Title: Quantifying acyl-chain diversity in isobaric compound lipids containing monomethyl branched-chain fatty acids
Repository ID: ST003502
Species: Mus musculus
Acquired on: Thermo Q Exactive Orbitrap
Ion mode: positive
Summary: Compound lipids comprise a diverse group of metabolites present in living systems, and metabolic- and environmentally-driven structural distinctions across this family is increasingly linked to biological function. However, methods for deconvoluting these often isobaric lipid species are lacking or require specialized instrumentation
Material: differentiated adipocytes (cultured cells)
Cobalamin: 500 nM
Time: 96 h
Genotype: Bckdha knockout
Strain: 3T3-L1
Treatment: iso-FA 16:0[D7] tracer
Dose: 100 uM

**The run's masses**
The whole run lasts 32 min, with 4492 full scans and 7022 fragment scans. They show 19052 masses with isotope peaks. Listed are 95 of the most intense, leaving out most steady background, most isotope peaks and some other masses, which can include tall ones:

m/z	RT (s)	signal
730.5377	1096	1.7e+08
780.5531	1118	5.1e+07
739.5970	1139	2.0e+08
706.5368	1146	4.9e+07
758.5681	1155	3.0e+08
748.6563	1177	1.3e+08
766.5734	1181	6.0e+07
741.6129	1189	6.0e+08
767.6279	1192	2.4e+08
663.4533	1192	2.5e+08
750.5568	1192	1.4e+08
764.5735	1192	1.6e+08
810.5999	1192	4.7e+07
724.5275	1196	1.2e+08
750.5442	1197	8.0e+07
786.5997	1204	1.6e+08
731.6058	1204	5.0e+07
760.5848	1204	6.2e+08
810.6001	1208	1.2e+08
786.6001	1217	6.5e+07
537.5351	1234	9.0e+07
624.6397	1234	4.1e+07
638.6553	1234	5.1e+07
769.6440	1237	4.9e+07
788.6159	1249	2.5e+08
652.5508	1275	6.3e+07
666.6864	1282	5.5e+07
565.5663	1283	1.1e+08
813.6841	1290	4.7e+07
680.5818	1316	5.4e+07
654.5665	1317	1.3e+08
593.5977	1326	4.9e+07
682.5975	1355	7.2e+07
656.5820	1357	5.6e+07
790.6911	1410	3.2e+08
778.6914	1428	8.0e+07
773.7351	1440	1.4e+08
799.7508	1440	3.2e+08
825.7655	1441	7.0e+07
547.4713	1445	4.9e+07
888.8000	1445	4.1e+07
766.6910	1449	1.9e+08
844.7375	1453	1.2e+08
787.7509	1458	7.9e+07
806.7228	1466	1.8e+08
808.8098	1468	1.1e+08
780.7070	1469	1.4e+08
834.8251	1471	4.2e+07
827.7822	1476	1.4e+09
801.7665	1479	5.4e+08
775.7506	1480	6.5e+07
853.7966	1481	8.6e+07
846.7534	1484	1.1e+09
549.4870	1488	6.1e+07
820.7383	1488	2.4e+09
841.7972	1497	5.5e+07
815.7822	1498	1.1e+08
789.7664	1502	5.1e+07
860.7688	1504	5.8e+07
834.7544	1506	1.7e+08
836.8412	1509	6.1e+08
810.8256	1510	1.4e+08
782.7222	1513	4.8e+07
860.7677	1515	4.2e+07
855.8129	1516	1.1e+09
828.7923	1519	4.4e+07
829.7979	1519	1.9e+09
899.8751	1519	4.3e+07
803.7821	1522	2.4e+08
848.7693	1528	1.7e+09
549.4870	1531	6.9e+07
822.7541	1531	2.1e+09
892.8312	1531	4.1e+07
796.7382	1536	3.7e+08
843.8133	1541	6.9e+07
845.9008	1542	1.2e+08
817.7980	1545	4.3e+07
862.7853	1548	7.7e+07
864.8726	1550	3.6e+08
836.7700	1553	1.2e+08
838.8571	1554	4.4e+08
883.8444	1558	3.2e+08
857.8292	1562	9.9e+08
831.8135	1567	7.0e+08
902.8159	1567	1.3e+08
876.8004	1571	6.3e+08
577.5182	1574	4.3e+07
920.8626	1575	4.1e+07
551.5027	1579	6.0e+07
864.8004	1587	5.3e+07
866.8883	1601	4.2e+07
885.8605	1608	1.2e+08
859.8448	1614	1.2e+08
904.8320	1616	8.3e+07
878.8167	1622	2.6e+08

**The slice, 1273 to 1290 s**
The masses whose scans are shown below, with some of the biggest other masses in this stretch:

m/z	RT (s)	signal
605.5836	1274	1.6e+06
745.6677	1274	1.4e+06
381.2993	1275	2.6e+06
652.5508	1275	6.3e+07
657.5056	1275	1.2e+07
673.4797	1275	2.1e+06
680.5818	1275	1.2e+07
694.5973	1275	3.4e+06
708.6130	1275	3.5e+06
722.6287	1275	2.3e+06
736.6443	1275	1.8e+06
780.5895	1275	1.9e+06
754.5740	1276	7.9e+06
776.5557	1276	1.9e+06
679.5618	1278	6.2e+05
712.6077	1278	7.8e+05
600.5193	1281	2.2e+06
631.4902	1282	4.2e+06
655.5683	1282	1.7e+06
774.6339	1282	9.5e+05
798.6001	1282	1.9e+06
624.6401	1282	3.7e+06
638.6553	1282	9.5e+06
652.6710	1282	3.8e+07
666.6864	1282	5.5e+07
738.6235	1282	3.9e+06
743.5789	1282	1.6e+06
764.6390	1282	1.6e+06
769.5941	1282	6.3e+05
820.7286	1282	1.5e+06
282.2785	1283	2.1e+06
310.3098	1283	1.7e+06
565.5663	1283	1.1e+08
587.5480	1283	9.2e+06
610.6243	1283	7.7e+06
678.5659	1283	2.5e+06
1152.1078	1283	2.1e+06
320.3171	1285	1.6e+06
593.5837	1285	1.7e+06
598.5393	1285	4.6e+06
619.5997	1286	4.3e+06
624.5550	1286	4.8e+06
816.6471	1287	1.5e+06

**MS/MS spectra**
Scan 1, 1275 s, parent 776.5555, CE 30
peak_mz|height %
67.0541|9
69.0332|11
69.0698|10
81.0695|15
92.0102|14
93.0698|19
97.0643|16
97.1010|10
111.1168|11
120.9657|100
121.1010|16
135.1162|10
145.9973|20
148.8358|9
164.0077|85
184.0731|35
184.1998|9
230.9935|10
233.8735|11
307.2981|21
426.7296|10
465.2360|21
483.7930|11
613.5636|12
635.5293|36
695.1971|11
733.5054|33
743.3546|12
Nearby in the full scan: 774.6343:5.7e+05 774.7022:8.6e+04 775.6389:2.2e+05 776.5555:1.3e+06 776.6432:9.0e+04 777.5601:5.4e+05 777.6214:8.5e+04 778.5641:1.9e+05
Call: Tentative composition C43H80NNaO7P+.
Assigned peaks: 67.0541 C5H7+ | 69.0332 C4H5O+ | 69.0698 C5H9+ | 81.0695 C6H9+ | 92.0102 C3H3NNaO+ | 93.0698 C7H9+ | 97.0643 C6H9O+ | 97.1010 C7H13+ | 111.1168 C8H15+ | 121.1010 C9H13+ | 135.1162 C10H15+ | 145.9973 C2H6NNaO3P+ | 164.0077 C2H8NNaO4P+ | 307.2981 C21H39O+ | 465.2360 C23H39NaO6P+

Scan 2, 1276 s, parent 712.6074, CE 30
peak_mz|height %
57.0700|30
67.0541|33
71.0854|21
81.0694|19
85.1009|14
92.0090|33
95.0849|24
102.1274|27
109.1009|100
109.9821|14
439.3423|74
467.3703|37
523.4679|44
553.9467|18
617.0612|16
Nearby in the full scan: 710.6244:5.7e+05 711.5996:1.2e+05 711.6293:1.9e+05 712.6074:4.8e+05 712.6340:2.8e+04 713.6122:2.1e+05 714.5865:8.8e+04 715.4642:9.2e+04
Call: The ion is C42H82NO7+. Likely class: Glycerolipids.
Assigned peaks: 57.0700 C4H9+ | 67.0541 C5H7+ | 71.0854 C5H11+ | 81.0694 C6H9+ | 85.1009 C6H13+ | 95.0849 C7H11+ | 109.1009 C8H13+ | 467.3703 C28H51O5+

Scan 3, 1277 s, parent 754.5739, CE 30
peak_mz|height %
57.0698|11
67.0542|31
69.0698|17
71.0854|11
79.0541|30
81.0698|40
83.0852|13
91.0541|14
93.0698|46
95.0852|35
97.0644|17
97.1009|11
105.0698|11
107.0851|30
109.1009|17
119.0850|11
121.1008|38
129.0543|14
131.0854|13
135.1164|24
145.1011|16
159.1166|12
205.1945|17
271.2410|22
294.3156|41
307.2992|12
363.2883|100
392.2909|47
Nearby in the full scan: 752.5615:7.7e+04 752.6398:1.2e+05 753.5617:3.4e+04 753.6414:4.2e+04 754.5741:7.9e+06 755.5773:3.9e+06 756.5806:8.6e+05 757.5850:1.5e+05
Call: The ion is C43H81NO7P+.
Assigned peaks: 57.0698 C4H9+ | 67.0542 C5H7+ | 69.0698 C5H9+ | 71.0854 C5H11+ | 79.0541 C6H7+ | 81.0698 C6H9+ | 83.0852 C6H11+ | 91.0541 C7H7+ | 93.0698 C7H9+ | 95.0852 C7H11+ | 97.0644 C6H9O+ | 97.1009 C7H13+ | 105.0698 C8H9+ | 107.0851 C8H11+ | 109.1009 C8H13+ | 119.0850 C9H11+ | 121.1008 C9H13+ | 129.0543 C6H9O3+ | 131.0854 C10H11+ | 135.1164 C10H15+ | 145.1011 C11H13+ | 159.1166 C12H15+ | 205.1945 C15H25+ | 271.2410 C20H31+ | 294.3156 C20H40N+ | 307.2992 C21H39O+ | 363.2883 C23H39O3+ | 392.2909 C20H43NO4P+

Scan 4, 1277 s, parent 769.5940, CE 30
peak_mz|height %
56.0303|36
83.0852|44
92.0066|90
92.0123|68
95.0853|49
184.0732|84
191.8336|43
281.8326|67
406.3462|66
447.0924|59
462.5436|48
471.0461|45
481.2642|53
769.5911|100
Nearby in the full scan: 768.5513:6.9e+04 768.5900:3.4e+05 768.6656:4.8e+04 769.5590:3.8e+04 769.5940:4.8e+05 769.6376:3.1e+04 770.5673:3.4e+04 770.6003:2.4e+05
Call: Tentative composition C44H83NO7P+. What was isolated is the M+1 isotope of that ion.

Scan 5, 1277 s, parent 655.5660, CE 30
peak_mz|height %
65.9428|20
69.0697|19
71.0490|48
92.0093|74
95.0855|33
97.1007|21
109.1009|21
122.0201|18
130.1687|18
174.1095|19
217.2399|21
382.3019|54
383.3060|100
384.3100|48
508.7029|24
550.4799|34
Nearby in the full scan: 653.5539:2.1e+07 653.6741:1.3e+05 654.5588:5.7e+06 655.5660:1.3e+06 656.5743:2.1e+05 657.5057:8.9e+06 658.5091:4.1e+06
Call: Low-mass fragments fit 109.1009 C8H13+, 97.1007 C7H13+, 95.0855 C7H11+, 71.0490 C4H7O+, 69.0697 C5H9+.

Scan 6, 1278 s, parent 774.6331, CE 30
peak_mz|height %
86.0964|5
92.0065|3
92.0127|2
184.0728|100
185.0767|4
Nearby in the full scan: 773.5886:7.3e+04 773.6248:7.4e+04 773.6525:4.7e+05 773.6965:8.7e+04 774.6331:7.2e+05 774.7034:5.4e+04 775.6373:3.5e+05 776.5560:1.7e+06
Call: Level 3: PC O-36:1 | C44H88NO7P | [M+H]+.
Assigned peaks: 86.0964 C5H12N+ | 184.0728 C5H15NO4P+

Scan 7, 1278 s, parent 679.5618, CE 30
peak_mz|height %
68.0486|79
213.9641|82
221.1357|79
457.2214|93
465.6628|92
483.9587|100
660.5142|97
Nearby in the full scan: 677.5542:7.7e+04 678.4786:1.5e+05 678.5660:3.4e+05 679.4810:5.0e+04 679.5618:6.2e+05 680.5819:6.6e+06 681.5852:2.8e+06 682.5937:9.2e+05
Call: Tentative composition C40H75N2O6+. Another ion of the same compound would help confirm this. Much of the strong signal is not assigned to this ion.

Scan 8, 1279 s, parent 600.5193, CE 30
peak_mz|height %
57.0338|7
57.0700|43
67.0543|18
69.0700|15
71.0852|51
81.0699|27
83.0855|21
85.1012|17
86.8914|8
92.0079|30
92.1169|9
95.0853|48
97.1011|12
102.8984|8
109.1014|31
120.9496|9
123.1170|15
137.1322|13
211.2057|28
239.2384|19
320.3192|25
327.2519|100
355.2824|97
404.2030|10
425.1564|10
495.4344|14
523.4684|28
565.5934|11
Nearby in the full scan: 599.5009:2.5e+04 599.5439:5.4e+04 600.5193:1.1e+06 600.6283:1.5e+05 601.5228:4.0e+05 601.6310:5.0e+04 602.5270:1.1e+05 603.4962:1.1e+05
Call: C35H70NO6+; most likely C35H66O6 as [M+NH4]+. No structure assigned. Likely class: Glycerolipids.
Assigned peaks: 57.0338 C3H5O+ | 57.0700 C4H9+ | 67.0543 C5H7+ | 69.0700 C5H9+ | 71.0852 C5H11+ | 81.0699 C6H9+ | 83.0855 C6H11+ | 85.1012 C6H13+ | 95.0853 C7H11+ | 97.1011 C7H13+ | 109.1014 C8H13+ | 123.1170 C9H15+ | 137.1322 C10H17+ | 211.2057 C14H27O+ | 327.2519 C19H35O4+ | 355.2824 C21H39O4+

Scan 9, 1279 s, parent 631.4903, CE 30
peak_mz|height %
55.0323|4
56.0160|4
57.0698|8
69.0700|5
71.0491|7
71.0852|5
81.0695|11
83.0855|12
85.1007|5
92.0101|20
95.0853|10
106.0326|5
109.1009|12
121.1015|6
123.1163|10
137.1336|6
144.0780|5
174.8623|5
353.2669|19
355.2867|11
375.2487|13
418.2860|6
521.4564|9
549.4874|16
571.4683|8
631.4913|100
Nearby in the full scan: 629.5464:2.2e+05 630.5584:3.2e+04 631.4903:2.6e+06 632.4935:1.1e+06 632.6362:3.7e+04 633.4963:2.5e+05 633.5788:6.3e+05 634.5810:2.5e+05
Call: C37H68NaO6+; most likely C37H68O6 as [M+Na]+. No structure assigned. This scan alone may not settle the call.
Assigned peaks: 57.0698 C4H9+ | 69.0700 C5H9+ | 71.0491 C4H7O+ | 71.0852 C5H11+ | 81.0695 C6H9+ | 83.0855 C6H11+ | 85.1007 C6H13+ | 95.0853 C7H11+ | 109.1009 C8H13+ | 121.1015 C9H13+ | 123.1163 C9H15+ | 353.2669 C21H37O4+ | 375.2487 C21H36NaO4+ | 521.4564 C33H61O4+ | 549.4874 C35H65O4+ (loss of C2H3NaO2) | 571.4683 C35H64NaO4+ (loss of C2H4O2) | 631.4913 C37H68NaO6+ (precursor)

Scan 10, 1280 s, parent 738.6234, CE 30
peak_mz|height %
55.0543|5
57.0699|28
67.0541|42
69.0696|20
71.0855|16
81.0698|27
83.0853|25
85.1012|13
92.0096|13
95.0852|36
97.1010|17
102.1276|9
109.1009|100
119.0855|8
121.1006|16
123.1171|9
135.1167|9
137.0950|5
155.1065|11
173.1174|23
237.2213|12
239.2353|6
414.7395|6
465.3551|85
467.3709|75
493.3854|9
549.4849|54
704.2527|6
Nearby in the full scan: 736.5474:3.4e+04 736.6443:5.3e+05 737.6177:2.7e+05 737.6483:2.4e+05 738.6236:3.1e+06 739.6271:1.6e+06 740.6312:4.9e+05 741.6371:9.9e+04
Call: The ion is C44H84NO7+.
Assigned peaks: 55.0543 C4H7+ | 57.0699 C4H9+ | 67.0541 C5H7+ | 69.0696 C5H9+ | 71.0855 C5H11+ | 81.0698 C6H9+ | 83.0853 C6H11+ | 85.1012 C6H13+ | 95.0852 C7H11+ | 97.1010 C7H13+ | 109.1009 C8H13+ | 119.0855 C9H11+ | 121.1006 C9H13+ | 123.1171 C9H15+ | 135.1167 C10H15+ | 137.0950 C9H13O+ | 155.1065 C9H15O2+ | 173.1174 C9H17O3+ | 237.2213 C16H29O+ | 465.3551 C28H49O5+ | 467.3709 C28H51O5+ | 549.4849 C35H65O4+

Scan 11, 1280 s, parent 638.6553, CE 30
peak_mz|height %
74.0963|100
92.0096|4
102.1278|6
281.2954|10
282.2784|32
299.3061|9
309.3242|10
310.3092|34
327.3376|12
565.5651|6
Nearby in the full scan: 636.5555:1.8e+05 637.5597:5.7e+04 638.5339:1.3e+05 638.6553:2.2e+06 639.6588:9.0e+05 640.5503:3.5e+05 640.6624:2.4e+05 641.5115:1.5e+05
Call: Formula candidates: C40H84N3O2+, score 0.63. Assuming C40H84N3O2+: assigned ions: 565.5651 C36H73N2O2+, 310.3092 C20H40NO+, 282.2784 C18H36NO+, 281.2954 C18H37N2+, 102.1278 C6H16N+, 74.0963 C4H12N+.

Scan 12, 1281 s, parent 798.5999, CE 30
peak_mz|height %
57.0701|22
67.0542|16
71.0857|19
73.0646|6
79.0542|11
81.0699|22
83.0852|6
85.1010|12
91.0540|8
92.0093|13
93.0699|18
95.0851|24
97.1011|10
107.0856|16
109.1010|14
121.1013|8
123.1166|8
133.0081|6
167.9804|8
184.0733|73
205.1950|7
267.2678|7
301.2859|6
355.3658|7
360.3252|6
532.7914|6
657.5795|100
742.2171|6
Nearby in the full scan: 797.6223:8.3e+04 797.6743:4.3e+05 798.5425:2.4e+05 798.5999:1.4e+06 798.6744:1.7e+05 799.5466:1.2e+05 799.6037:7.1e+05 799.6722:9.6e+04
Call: The ion is C45H85NO8P+.
Assigned peaks: 57.0701 C4H9+ | 67.0542 C5H7+ | 71.0857 C5H11+ | 73.0646 C4H9O+ | 79.0542 C6H7+ | 81.0699 C6H9+ | 83.0852 C6H11+ | 85.1010 C6H13+ | 91.0540 C7H7+ | 93.0699 C7H9+ | 95.0851 C7H11+ | 97.1011 C7H13+ | 107.0856 C8H11+ | 109.1010 C8H13+ | 121.1013 C9H13+ | 123.1166 C9H15+ | 184.0733 C5H15NO4P+ | 205.1950 C15H25+ | 267.2678 C18H35O+ | 360.3252 C24H42NO+ | 657.5795 C43H77O4+

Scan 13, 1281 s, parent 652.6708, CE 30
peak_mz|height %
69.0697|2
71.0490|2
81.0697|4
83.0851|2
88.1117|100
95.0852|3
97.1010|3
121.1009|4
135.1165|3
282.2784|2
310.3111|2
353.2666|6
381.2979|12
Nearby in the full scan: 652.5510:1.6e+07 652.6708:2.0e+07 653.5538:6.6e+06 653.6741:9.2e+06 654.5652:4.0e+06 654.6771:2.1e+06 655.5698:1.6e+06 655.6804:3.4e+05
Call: Formula candidates: C41H86N3O2+, score 0.21. Low-mass fragments fit 88.1117 C5H14N+.

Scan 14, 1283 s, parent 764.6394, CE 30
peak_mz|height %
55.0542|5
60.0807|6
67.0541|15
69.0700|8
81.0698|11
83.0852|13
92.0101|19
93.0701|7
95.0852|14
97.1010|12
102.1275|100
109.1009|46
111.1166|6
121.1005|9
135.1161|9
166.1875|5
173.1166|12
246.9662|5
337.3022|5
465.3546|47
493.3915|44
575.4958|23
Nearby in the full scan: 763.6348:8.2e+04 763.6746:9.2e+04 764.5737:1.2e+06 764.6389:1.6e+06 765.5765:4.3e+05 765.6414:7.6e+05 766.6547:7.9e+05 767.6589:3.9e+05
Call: The ion is C46H86NO7+. Likely class: Glycerolipids.
Assigned peaks: 55.0542 C4H7+ | 67.0541 C5H7+ | 69.0700 C5H9+ | 81.0698 C6H9+ | 83.0852 C6H11+ | 93.0701 C7H9+ | 95.0852 C7H11+ | 97.1010 C7H13+ | 109.1009 C8H13+ | 111.1166 C8H15+ | 121.1005 C9H13+ | 135.1161 C10H15+ | 173.1166 C9H17O3+

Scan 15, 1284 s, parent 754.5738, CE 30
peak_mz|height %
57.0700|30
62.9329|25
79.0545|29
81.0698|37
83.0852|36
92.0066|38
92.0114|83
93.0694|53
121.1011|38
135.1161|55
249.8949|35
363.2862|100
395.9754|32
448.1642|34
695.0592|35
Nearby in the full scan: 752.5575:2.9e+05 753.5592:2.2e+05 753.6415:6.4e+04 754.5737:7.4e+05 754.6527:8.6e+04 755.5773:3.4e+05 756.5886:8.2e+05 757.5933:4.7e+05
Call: Tentative composition C43H81NO7P+.

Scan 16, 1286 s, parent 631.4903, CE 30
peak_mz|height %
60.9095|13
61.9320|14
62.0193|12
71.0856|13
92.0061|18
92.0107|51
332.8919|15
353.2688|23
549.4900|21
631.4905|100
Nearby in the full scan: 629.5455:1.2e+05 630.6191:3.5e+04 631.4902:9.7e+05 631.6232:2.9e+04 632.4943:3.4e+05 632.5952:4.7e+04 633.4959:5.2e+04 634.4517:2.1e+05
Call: The ion is C37H68NaO6+. Another ion of the same compound would help confirm this.

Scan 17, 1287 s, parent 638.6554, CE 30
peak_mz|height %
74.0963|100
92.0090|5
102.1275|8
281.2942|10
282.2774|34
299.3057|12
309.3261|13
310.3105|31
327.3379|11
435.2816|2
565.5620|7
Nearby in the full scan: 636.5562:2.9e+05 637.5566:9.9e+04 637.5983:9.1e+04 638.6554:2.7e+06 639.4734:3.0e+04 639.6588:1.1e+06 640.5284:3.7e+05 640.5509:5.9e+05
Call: Low-mass fragments fit 102.1275 C6H16N+, 74.0963 C4H12N+.

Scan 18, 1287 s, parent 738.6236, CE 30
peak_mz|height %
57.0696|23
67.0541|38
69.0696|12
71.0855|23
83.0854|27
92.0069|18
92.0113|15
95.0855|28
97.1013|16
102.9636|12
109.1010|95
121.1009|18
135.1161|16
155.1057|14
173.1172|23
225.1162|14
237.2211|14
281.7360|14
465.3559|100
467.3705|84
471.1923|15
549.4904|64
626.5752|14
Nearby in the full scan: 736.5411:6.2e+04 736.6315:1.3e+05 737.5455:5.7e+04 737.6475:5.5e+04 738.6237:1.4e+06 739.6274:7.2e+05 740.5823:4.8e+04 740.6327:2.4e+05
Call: Tentative composition C44H84NO7+.
Assigned peaks: 57.0696 C4H9+ | 67.0541 C5H7+ | 69.0696 C5H9+ | 71.0855 C5H11+ | 83.0854 C6H11+ | 95.0855 C7H11+ | 97.1013 C7H13+ | 109.1010 C8H13+ | 121.1009 C9H13+ | 135.1161 C10H15+ | 155.1057 C9H15O2+ | 173.1172 C9H17O3+ | 237.2211 C16H29O+ | 465.3559 C28H49O5+ | 467.3705 C28H51O5+

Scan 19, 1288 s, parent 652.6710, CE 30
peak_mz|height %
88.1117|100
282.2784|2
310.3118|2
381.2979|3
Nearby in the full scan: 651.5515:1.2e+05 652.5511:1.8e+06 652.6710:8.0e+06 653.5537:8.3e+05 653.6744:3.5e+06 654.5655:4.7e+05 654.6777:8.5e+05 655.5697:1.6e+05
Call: Formula candidates: C41H86N3O2+, score 0.65. Low-mass fragments fit 88.1117 C5H14N+.

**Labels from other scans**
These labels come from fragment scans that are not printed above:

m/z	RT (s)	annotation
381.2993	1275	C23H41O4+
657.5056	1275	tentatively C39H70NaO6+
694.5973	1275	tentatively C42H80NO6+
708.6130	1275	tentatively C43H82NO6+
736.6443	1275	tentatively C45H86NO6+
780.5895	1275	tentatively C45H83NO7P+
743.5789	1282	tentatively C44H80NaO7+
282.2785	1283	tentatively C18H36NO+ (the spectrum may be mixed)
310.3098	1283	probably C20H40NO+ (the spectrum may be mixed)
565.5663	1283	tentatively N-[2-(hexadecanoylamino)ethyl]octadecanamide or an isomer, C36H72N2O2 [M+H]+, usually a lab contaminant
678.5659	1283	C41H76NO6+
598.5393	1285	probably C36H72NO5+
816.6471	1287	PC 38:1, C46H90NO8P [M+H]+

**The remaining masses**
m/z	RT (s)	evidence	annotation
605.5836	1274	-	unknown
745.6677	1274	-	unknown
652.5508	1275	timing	probably [M+NH4]+ of the molecule that gives 657.5056 (tentatively C39H70O6)
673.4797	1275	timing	probably [M+K]+ of the molecule that gives 657.5056 (tentatively C39H70O6)
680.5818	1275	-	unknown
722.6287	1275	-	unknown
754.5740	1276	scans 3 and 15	C43H81NO7P+
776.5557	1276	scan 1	tentatively C43H80NNaO7P+
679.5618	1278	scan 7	tentatively C40H75N2O6+ (the spectrum may be mixed)
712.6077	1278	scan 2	C42H82NO7+
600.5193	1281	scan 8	probably C35H66O6 [M+NH4]+
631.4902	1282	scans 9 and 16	probably C37H68O6 [M+Na]+
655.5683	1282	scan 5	unknown
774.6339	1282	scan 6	PC O-36:1, C44H88NO7P [M+H]+
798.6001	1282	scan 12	C45H85NO8P+
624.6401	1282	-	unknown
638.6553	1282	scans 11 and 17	unknown
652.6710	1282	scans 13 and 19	unknown
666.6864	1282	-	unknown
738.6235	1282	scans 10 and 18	C44H84NO7+
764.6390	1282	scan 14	C46H86NO7+
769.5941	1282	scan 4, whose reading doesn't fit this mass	unknown
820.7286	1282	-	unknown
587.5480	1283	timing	probably [M+Na]+ of the molecule that gives 565.5663 (tentatively N-[2-(hexadecanoylamino)ethyl]octadecanamide or an isomer), usually a lab contaminant
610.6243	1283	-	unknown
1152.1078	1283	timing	probably [2M+Na]+ of the molecule that gives 565.5663 (tentatively N-[2-(hexadecanoylamino)ethyl]octadecanamide or an isomer), usually a lab contaminant
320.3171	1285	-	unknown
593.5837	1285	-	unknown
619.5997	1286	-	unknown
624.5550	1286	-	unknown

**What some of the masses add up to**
- At 1275 s, 3 masses probably come from one molecule, C39H70O6: 657.5056 [M+Na]+, 652.5508 [M+NH4]+ and 673.4797 [M+K]+.
- At 1283 s, 3 masses probably come from one molecule, tentatively N-[2-(hexadecanoylamino)ethyl]octadecanamide or an isomer (C36H72N2O2), usually a lab contaminant: 565.5663 [M+H]+, 587.5480 [M+Na]+ and 1152.1078 [2M+Na]+.